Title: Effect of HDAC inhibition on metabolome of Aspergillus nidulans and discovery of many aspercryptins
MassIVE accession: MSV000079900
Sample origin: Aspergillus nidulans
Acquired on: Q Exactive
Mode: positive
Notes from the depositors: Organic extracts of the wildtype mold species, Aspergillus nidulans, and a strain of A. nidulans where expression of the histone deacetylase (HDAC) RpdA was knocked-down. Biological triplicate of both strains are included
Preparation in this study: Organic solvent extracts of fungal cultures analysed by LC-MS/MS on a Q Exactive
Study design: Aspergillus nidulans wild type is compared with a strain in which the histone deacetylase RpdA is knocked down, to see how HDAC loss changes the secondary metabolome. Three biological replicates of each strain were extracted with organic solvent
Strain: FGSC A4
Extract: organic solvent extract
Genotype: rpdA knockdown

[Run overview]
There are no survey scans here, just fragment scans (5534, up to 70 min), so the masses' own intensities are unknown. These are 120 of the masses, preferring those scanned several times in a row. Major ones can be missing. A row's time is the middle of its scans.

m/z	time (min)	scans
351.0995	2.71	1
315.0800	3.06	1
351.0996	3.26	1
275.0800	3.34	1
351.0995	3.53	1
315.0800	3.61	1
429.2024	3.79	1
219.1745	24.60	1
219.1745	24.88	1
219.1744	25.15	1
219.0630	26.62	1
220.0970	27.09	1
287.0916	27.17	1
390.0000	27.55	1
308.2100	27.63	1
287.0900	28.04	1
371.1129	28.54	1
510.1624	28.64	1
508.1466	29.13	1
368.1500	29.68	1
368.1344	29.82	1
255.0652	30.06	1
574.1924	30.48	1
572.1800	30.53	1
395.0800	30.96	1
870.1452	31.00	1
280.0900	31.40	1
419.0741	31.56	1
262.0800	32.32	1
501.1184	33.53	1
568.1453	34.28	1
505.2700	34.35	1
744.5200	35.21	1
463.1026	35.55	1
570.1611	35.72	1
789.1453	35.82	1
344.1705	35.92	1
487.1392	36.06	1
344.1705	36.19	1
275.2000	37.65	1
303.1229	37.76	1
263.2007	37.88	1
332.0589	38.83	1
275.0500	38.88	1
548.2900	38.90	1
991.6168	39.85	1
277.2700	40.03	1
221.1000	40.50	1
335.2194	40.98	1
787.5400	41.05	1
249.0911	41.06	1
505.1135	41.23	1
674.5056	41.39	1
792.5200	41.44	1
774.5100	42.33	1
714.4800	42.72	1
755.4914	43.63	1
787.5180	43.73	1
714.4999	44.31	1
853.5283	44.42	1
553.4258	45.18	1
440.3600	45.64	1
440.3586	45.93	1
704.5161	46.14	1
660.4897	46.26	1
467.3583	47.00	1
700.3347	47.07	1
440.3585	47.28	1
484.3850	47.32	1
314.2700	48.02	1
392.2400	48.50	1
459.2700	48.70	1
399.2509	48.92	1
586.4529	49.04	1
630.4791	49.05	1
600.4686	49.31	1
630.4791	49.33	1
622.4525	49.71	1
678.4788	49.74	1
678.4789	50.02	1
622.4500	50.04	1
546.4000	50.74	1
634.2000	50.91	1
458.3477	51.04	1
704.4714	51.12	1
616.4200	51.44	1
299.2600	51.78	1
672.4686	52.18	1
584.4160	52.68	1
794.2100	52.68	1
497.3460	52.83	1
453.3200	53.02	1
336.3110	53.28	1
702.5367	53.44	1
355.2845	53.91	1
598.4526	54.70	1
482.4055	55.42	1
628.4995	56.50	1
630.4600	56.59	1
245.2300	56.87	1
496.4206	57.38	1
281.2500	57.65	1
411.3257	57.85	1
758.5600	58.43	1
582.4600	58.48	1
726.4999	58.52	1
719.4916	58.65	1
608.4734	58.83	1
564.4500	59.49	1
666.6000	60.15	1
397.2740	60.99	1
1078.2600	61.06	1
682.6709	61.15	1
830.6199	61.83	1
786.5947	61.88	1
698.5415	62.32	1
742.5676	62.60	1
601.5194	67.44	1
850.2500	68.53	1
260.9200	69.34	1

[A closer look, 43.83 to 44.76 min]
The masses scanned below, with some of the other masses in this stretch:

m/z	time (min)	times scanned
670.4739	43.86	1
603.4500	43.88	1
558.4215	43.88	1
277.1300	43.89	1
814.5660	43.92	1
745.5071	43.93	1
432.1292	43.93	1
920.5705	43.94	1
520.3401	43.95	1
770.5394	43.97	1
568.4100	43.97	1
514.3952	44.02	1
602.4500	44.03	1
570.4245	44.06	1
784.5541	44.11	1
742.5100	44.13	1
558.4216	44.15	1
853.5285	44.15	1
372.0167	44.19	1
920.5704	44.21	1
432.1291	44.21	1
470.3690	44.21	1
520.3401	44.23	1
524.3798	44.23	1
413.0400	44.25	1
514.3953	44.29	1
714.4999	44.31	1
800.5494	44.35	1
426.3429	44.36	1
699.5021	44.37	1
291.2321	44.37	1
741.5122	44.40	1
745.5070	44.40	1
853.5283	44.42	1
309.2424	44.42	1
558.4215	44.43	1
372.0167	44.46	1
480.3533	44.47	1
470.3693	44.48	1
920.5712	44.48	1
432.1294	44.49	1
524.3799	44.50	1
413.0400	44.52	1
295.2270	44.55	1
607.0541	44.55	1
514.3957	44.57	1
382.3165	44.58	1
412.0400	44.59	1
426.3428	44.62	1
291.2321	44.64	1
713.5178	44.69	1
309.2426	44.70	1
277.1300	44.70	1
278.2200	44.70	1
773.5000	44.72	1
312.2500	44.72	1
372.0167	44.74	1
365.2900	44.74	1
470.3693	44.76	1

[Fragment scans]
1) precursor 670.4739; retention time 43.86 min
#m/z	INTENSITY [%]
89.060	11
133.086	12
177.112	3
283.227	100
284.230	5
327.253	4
Best ion formula, uncertain: C33H68NO12+. Confidence 0.51.
Assigned peaks:
89.060 C4H9O2+
133.086 C6H13O3+
283.227 C17H31O3+

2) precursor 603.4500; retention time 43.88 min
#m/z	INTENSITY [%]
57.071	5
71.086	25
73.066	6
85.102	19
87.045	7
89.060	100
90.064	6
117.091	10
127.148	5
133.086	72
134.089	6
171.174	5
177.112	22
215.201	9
Small ions: 127.148 C9H19+, 117.091 C6H13O2+, 89.060 C4H9O2+, 87.045 C4H7O2+, 85.102 C6H13+, 73.066 C4H9O+, 71.086 C5H11+, 57.071 C4H9+.

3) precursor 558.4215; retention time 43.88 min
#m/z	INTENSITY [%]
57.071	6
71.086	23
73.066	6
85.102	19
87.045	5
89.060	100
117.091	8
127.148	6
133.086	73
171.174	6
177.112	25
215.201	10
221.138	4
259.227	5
[M+NH4]+ of C27H56O10; best candidate, uncertain: CCCCCCCCCOCCOCCOCCOCCOCCOCCOCCOCCOCCO. Confidence 0.54.
Assigned peaks:
57.071 C4H9+
71.086 C5H11+
73.066 C4H9O+
85.102 C6H13+
87.045 C4H7O2+
89.060 C4H9O2+
117.091 C6H13O2+
127.148 C9H19+
133.086 C6H13O3+
171.174 C11H23O+
177.112 C8H17O4+
215.201 C13H27O2+
259.227 C15H31O3+
Ranked candidates for C27H56O10 [M+NH4]+:
CCCCCCCCCOCCOCCOCCOCCOCCOCCOCCOCCOCCO 54%
none of these 46%

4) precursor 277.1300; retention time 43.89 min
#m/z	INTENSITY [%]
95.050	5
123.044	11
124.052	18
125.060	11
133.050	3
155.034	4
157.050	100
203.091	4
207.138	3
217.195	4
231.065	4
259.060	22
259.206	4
[M+H]+ of C12H20O7; a weak lead is Triethyl citrate, CCOC(=O)CC(O)(CC(=O)OCC)C(=O)OCC or something close to it. Confidence 0.59.
Assigned peaks:
95.050 C6H7O+
123.044 C7H7O2+
124.052 C7H8O2+•
125.060 C7H9O2+
157.050 C7H9O4+
203.091 C9H15O5+

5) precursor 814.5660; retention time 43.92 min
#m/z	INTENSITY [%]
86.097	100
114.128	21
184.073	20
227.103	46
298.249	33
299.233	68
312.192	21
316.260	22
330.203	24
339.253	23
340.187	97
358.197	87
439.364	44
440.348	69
Small ions: 114.128 C7H16N+, 86.097 C5H12N+.

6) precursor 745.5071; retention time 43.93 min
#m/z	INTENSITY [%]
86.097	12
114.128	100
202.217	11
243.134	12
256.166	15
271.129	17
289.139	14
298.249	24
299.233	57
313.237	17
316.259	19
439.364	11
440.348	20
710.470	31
Ion C36H69N6O10+, likely [M+H]+ of C36H68N6O10; structure open. Confidence 0.79. Likely class: Carboxylic acids and derivatives.
Assigned peaks:
86.097 C5H12N+
114.128 C7H16N+
202.217 C12H28NO+
243.134 C11H19N2O4+
256.166 C12H22N3O3+
271.129 C12H19N2O5+
289.139 C12H21N2O6+
298.249 C16H32N3O2+
299.233 C16H31N2O3+
316.259 C16H34N3O3+
439.364 C24H47N4O3+
710.470 C36H64N5O9+

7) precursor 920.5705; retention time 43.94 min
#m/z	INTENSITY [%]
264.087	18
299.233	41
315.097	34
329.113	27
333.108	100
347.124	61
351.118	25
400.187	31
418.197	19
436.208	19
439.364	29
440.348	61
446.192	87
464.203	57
No annotation.

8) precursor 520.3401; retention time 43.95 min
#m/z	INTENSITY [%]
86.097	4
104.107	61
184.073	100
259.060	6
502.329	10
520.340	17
Level 3: LPC 18:2 | C26H50NO7P | [M+H]+.
Assigned peaks:
104.107 C5H14NO+
184.073 C5H15NO4P+
502.329 C26H49NO6P+
520.340 C26H51NO7P+ (precursor)

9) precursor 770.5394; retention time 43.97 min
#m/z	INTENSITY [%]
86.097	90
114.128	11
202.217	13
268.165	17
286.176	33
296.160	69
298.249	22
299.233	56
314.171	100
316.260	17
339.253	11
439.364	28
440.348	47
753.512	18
Small ions: 114.128 C7H16N+, 86.097 C5H12N+.

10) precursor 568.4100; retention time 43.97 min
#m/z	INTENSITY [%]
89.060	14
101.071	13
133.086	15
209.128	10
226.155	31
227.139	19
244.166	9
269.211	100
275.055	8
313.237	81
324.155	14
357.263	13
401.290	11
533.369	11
Likely CCCCCCCCCCCCCC(=O)NC(CC(N)=O)C(=O)NC(CCC(N)=O)C(=O)NC(C=O)CC(C)C or a close isomer (C29H53N5O6, [M+H]+). Confidence 0.70. Likely class: Carboxylic acids and derivatives.
Assigned peaks:
101.071 C4H9N2O+
209.128 C11H17N2O2+
226.155 C11H20N3O2+
227.139 C11H19N2O3+
244.166 C11H22N3O3+
269.211 C16H29O3+
275.055 C14H11O6+
324.155 C15H22N3O5+

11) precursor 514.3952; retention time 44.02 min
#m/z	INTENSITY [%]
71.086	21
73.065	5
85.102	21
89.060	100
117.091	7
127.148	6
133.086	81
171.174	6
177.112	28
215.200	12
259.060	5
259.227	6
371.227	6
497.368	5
Ion C25H56NO9+, likely [M+NH4]+ of C25H52O9; structure open. Confidence 0.94. Likely class: Organooxygen compounds.
Assigned peaks:
71.086 C5H11+
73.065 C4H9O+
85.102 C6H13+
89.060 C4H9O2+
117.091 C6H13O2+
127.148 C9H19+
133.086 C6H13O3+
171.174 C11H23O+
177.112 C8H17O4+
215.200 C13H27O2+
259.227 C15H31O3+
371.227 C16H35O9+
497.368 C25H53O9+
Ranked candidates for C25H52O9 [M+NH4]+:
CCCCCCCCCOCCOCCOCCOCCOCCOCCOCCOCCO 46%
CC(C)CCCCCCOCCOCCOCCOCCOCCOCCOCCOCCO (in silico) 3%
none of these 51%

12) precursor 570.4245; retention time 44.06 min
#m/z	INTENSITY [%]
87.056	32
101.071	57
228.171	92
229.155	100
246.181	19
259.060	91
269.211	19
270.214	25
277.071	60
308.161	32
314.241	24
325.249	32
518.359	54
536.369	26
[M+H]+ of C29H55N5O6; a weak lead is CCCCCCCCCCCCCC(=O)NC(CC(N)=O)C(=O)NC(CCC(N)=O)C(=O)NC(CO)CC(C)C or something close to it. Confidence 0.51. Likely class: Carboxylic acids and derivatives.
Assigned peaks:
87.056 C3H7N2O+
101.071 C4H9N2O+
228.171 C11H22N3O2+
229.155 C11H21N2O3+
246.181 C11H24N3O3+
259.060 C14H11O5+
269.211 C16H29O3+
277.071 C14H13O6+
308.161 C15H22N3O4+
Ranked candidates for C29H55N5O6 [M+H]+:
CCCCCCCCCCCCCC(=O)NC(CC(N)=O)C(=O)NC(CCC(N)=O)C(=O)NC(CO)CC(C)C 26%
none of these 74%

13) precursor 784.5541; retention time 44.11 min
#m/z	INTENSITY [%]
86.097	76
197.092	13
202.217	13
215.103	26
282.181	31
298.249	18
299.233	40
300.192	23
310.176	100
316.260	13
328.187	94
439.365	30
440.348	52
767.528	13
Neutral losses: NH3 to 767.528. Small ions: 86.097 C5H12N+.

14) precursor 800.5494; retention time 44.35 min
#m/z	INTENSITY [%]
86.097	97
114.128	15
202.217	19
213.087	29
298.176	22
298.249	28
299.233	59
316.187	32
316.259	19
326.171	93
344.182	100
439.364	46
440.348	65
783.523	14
Neutral losses: NH3 to 783.523. Small ions: 114.128 C7H16N+, 86.097 C5H12N+.

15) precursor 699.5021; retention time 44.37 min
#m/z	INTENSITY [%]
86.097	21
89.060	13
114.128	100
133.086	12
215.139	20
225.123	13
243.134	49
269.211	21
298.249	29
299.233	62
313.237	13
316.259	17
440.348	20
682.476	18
Neutral losses: NH3 to 682.476. Small ions: 114.128 C7H16N+, 89.060 C4H9O2+, 86.097 C5H12N+.

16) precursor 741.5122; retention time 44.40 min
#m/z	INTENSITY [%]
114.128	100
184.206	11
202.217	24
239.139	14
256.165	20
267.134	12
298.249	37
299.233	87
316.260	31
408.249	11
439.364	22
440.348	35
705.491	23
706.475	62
Best ion formula, uncertain: C37H69N6O9+. Confidence 0.61.
Assigned peaks:
114.128 C7H16N+
184.206 C12H26N+
202.217 C12H28NO+
239.139 C12H19N2O3+
256.165 C12H22N3O3+
267.134 C13H19N2O4+
298.249 C16H32N3O2+
299.233 C16H31N2O3+
316.260 C16H34N3O3+
408.249 C21H34N3O5+
439.364 C24H47N4O3+
705.491 C37H65N6O7+
706.475 C37H64N5O8+

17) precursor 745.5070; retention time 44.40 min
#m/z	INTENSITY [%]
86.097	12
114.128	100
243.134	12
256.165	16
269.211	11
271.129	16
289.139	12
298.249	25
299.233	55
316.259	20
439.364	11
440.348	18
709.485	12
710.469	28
Ion C36H69N6O10+, likely [M+H]+ of C36H68N6O10; structure open. Confidence 0.79. Likely class: Carboxylic acids and derivatives.
Assigned peaks:
86.097 C5H12N+
114.128 C7H16N+
243.134 C11H19N2O4+
256.165 C12H22N3O3+
269.211 C16H29O3+
271.129 C12H19N2O5+
299.233 C16H31N2O3+
316.259 C16H34N3O3+
439.364 C24H47N4O3+
709.485 C36H65N6O8+
710.469 C36H64N5O9+

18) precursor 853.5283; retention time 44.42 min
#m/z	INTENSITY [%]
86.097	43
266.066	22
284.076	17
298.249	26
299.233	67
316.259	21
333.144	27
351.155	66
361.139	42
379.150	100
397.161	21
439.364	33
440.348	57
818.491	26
Neutral losses: H2O + NH3 to 818.491. Small ions: 86.097 C5H12N+.

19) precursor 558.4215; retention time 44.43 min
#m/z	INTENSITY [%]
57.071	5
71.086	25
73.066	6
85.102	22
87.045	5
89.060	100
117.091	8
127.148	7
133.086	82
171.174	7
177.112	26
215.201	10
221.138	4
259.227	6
[M+NH4]+ of C27H56O10; best candidate, uncertain: CCCCCCCCCOCCOCCOCCOCCOCCOCCOCCOCCOCCO. Confidence 0.53. Likely class: Organooxygen compounds.
Assigned peaks:
57.071 C4H9+
71.086 C5H11+
73.066 C4H9O+
85.102 C6H13+
87.045 C4H7O2+
89.060 C4H9O2+
117.091 C6H13O2+
127.148 C9H19+
133.086 C6H13O3+
171.174 C11H23O+
177.112 C8H17O4+
215.201 C13H27O2+
221.138 C10H21O5+
259.227 C15H31O3+
Ranked candidates for C27H56O10 [M+NH4]+:
CCCCCCCCCOCCOCCOCCOCCOCCOCCOCCOCCOCCO 53%
none of these 47%

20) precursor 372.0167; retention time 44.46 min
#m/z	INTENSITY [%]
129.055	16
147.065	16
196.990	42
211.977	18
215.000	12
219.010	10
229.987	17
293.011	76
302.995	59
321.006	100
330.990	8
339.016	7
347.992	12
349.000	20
Small ions: 129.055 C6H9O3+. Candidate ion formulas, none certain: C9H14N3O9S2+ 0.21.

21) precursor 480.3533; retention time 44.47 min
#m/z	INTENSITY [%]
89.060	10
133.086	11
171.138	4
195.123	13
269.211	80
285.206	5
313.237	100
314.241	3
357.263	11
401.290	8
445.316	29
Neutral losses: H2O + NH3 to 445.316. Small ions: 89.060 C4H9O2+.

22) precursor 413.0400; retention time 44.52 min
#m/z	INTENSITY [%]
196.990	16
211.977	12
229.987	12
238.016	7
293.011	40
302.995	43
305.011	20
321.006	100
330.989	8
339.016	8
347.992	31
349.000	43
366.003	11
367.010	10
Probably not a sample metabolite as such: iron adduct ion, FeC15H19NO9+. Confidence 0.89.

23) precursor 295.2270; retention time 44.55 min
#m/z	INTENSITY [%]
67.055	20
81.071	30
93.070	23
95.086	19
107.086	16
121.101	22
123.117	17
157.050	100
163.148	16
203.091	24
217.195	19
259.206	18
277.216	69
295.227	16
Composition C18H31O3+; not identified further. Confidence 1.00.
Assigned peaks:
67.055 C5H7+
81.071 C6H9+
93.070 C7H9+
95.086 C7H11+
107.086 C8H11+
121.101 C9H13+
123.117 C9H15+
163.148 C12H19+
217.195 C16H25+
259.206 C18H27O+
277.216 C18H29O2+
295.227 C18H31O3+ (precursor)

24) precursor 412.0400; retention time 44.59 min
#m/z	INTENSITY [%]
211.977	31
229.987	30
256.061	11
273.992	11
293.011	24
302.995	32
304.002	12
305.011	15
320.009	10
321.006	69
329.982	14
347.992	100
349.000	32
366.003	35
Candidate ion formulas, none certain: C16H12F2N3O6S+ 0.14.

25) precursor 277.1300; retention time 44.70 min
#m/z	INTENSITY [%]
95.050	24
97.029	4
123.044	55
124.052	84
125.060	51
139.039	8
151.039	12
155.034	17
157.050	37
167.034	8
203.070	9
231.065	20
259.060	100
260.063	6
Best ion formula, uncertain: C12H21O7+. Confidence 0.72.
Assigned peaks:
95.050 C6H7O+
97.029 C5H5O2+
123.044 C7H7O2+
124.052 C7H8O2+•
125.060 C7H9O2+
139.039 C7H7O3+
151.039 C8H7O3+
157.050 C7H9O4+

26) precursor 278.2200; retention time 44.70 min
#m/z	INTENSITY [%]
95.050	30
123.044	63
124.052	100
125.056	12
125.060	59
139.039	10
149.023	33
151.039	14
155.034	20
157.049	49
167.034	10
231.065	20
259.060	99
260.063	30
Composition C18H29O2+; not identified further. What was isolated is the M+1 isotope of that ion.

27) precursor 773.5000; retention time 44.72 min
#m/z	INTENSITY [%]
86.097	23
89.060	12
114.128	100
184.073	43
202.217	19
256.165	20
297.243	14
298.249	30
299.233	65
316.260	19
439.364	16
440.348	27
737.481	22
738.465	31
Neutral losses: H2O + NH3 to 738.465, 2 H2O to 737.481. Small ions: 114.128 C7H16N+, 89.060 C4H9O2+, 86.097 C5H12N+.

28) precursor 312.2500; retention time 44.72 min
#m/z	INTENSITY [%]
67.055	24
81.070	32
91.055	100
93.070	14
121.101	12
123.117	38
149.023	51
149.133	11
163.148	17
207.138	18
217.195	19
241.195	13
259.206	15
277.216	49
Small ions: 93.070 C7H9+, 91.055 C7H7+, 81.070 C6H9+, 67.055 C5H7+.

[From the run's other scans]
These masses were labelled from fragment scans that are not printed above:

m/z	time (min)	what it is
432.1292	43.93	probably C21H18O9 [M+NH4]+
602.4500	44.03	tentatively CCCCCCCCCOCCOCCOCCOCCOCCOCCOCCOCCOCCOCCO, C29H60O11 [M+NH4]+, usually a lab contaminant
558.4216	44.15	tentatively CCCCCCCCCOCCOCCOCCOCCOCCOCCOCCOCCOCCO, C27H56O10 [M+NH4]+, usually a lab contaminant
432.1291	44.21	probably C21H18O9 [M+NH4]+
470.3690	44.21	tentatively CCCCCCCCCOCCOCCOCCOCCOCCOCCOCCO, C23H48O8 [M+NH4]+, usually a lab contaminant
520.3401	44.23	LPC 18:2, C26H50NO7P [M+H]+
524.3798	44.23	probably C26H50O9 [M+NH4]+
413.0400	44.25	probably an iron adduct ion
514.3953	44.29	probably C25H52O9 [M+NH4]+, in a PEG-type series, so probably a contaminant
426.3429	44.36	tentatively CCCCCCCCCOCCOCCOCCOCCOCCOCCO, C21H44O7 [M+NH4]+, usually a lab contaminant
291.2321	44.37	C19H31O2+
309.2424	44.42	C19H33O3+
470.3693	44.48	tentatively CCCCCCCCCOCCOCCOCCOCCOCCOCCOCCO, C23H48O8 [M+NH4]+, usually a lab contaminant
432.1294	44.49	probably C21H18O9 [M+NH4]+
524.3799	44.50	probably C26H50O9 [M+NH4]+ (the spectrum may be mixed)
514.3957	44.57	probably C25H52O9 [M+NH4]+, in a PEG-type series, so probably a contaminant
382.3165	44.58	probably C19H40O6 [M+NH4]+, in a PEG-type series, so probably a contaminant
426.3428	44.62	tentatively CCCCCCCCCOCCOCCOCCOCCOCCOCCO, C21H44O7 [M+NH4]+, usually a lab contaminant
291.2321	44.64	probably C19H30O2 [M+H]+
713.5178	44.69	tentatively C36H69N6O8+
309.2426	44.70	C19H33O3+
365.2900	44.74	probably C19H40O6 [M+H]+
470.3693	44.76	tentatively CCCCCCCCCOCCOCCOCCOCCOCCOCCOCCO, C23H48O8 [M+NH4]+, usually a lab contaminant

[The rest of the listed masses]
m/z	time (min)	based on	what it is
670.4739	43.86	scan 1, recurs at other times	tentatively C33H68NO12+ (perhaps background, or a peak's tail)
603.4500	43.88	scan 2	not assigned
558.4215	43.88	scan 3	tentatively CCCCCCCCCOCCOCCOCCOCCOCCOCCOCCOCCOCCO, C27H56O10 [M+NH4]+, usually a lab contaminant
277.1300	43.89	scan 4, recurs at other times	tentatively Triethyl citrate or an isomer, C12H20O7 [M+H]+, usually a lab contaminant (perhaps background, or a peak's tail)
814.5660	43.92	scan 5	not assigned
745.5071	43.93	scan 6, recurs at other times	probably C36H68N6O10 [M+H]+ (perhaps background, or a peak's tail)
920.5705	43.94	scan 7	not assigned
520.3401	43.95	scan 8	LPC 18:2, C26H50NO7P [M+H]+
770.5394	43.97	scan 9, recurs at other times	not assigned (perhaps background, or a peak's tail)
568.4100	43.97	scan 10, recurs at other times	likely CCCCCCCCCCCCCC(=O)NC(CC(N)=O)C(=O)NC(CCC(N)=O)C(=O)NC(C=O)CC(C)C or an isomer, C29H53N5O6 [M+H]+ (perhaps background, or a peak's tail)
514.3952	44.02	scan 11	probably C25H52O9 [M+NH4]+, in a PEG-type series, so probably a contaminant
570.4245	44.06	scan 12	tentatively CCCCCCCCCCCCCC(=O)NC(CC(N)=O)C(=O)NC(CCC(N)=O)C(=O)NC(CO)CC(C)C or an isomer, C29H55N5O6 [M+H]+
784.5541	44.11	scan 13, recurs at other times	not assigned (perhaps background, or a peak's tail)
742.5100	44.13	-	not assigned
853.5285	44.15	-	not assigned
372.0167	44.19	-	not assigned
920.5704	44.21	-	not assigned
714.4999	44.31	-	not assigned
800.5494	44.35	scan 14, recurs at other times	not assigned (perhaps background, or a peak's tail)
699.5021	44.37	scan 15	not assigned
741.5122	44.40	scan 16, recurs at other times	tentatively C37H69N6O9+ (perhaps background, or a peak's tail)
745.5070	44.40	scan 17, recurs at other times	probably C36H68N6O10 [M+H]+ (perhaps background, or a peak's tail)
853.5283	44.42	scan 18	not assigned
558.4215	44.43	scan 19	tentatively CCCCCCCCCOCCOCCOCCOCCOCCOCCOCCOCCOCCO, C27H56O10 [M+NH4]+, usually a lab contaminant
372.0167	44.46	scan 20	not assigned
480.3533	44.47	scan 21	not assigned
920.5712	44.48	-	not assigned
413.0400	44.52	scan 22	probably an iron adduct ion
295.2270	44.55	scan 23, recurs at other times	C18H31O3+ (perhaps background, or a peak's tail)
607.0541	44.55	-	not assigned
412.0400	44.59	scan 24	not assigned
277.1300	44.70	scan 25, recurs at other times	tentatively C12H21O7+ (perhaps background, or a peak's tail)
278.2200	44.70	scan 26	perhaps an isotope peak of C18H29O2+
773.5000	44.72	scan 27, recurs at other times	not assigned (perhaps background, or a peak's tail)
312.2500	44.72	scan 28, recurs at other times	not assigned (perhaps background, or a peak's tail)
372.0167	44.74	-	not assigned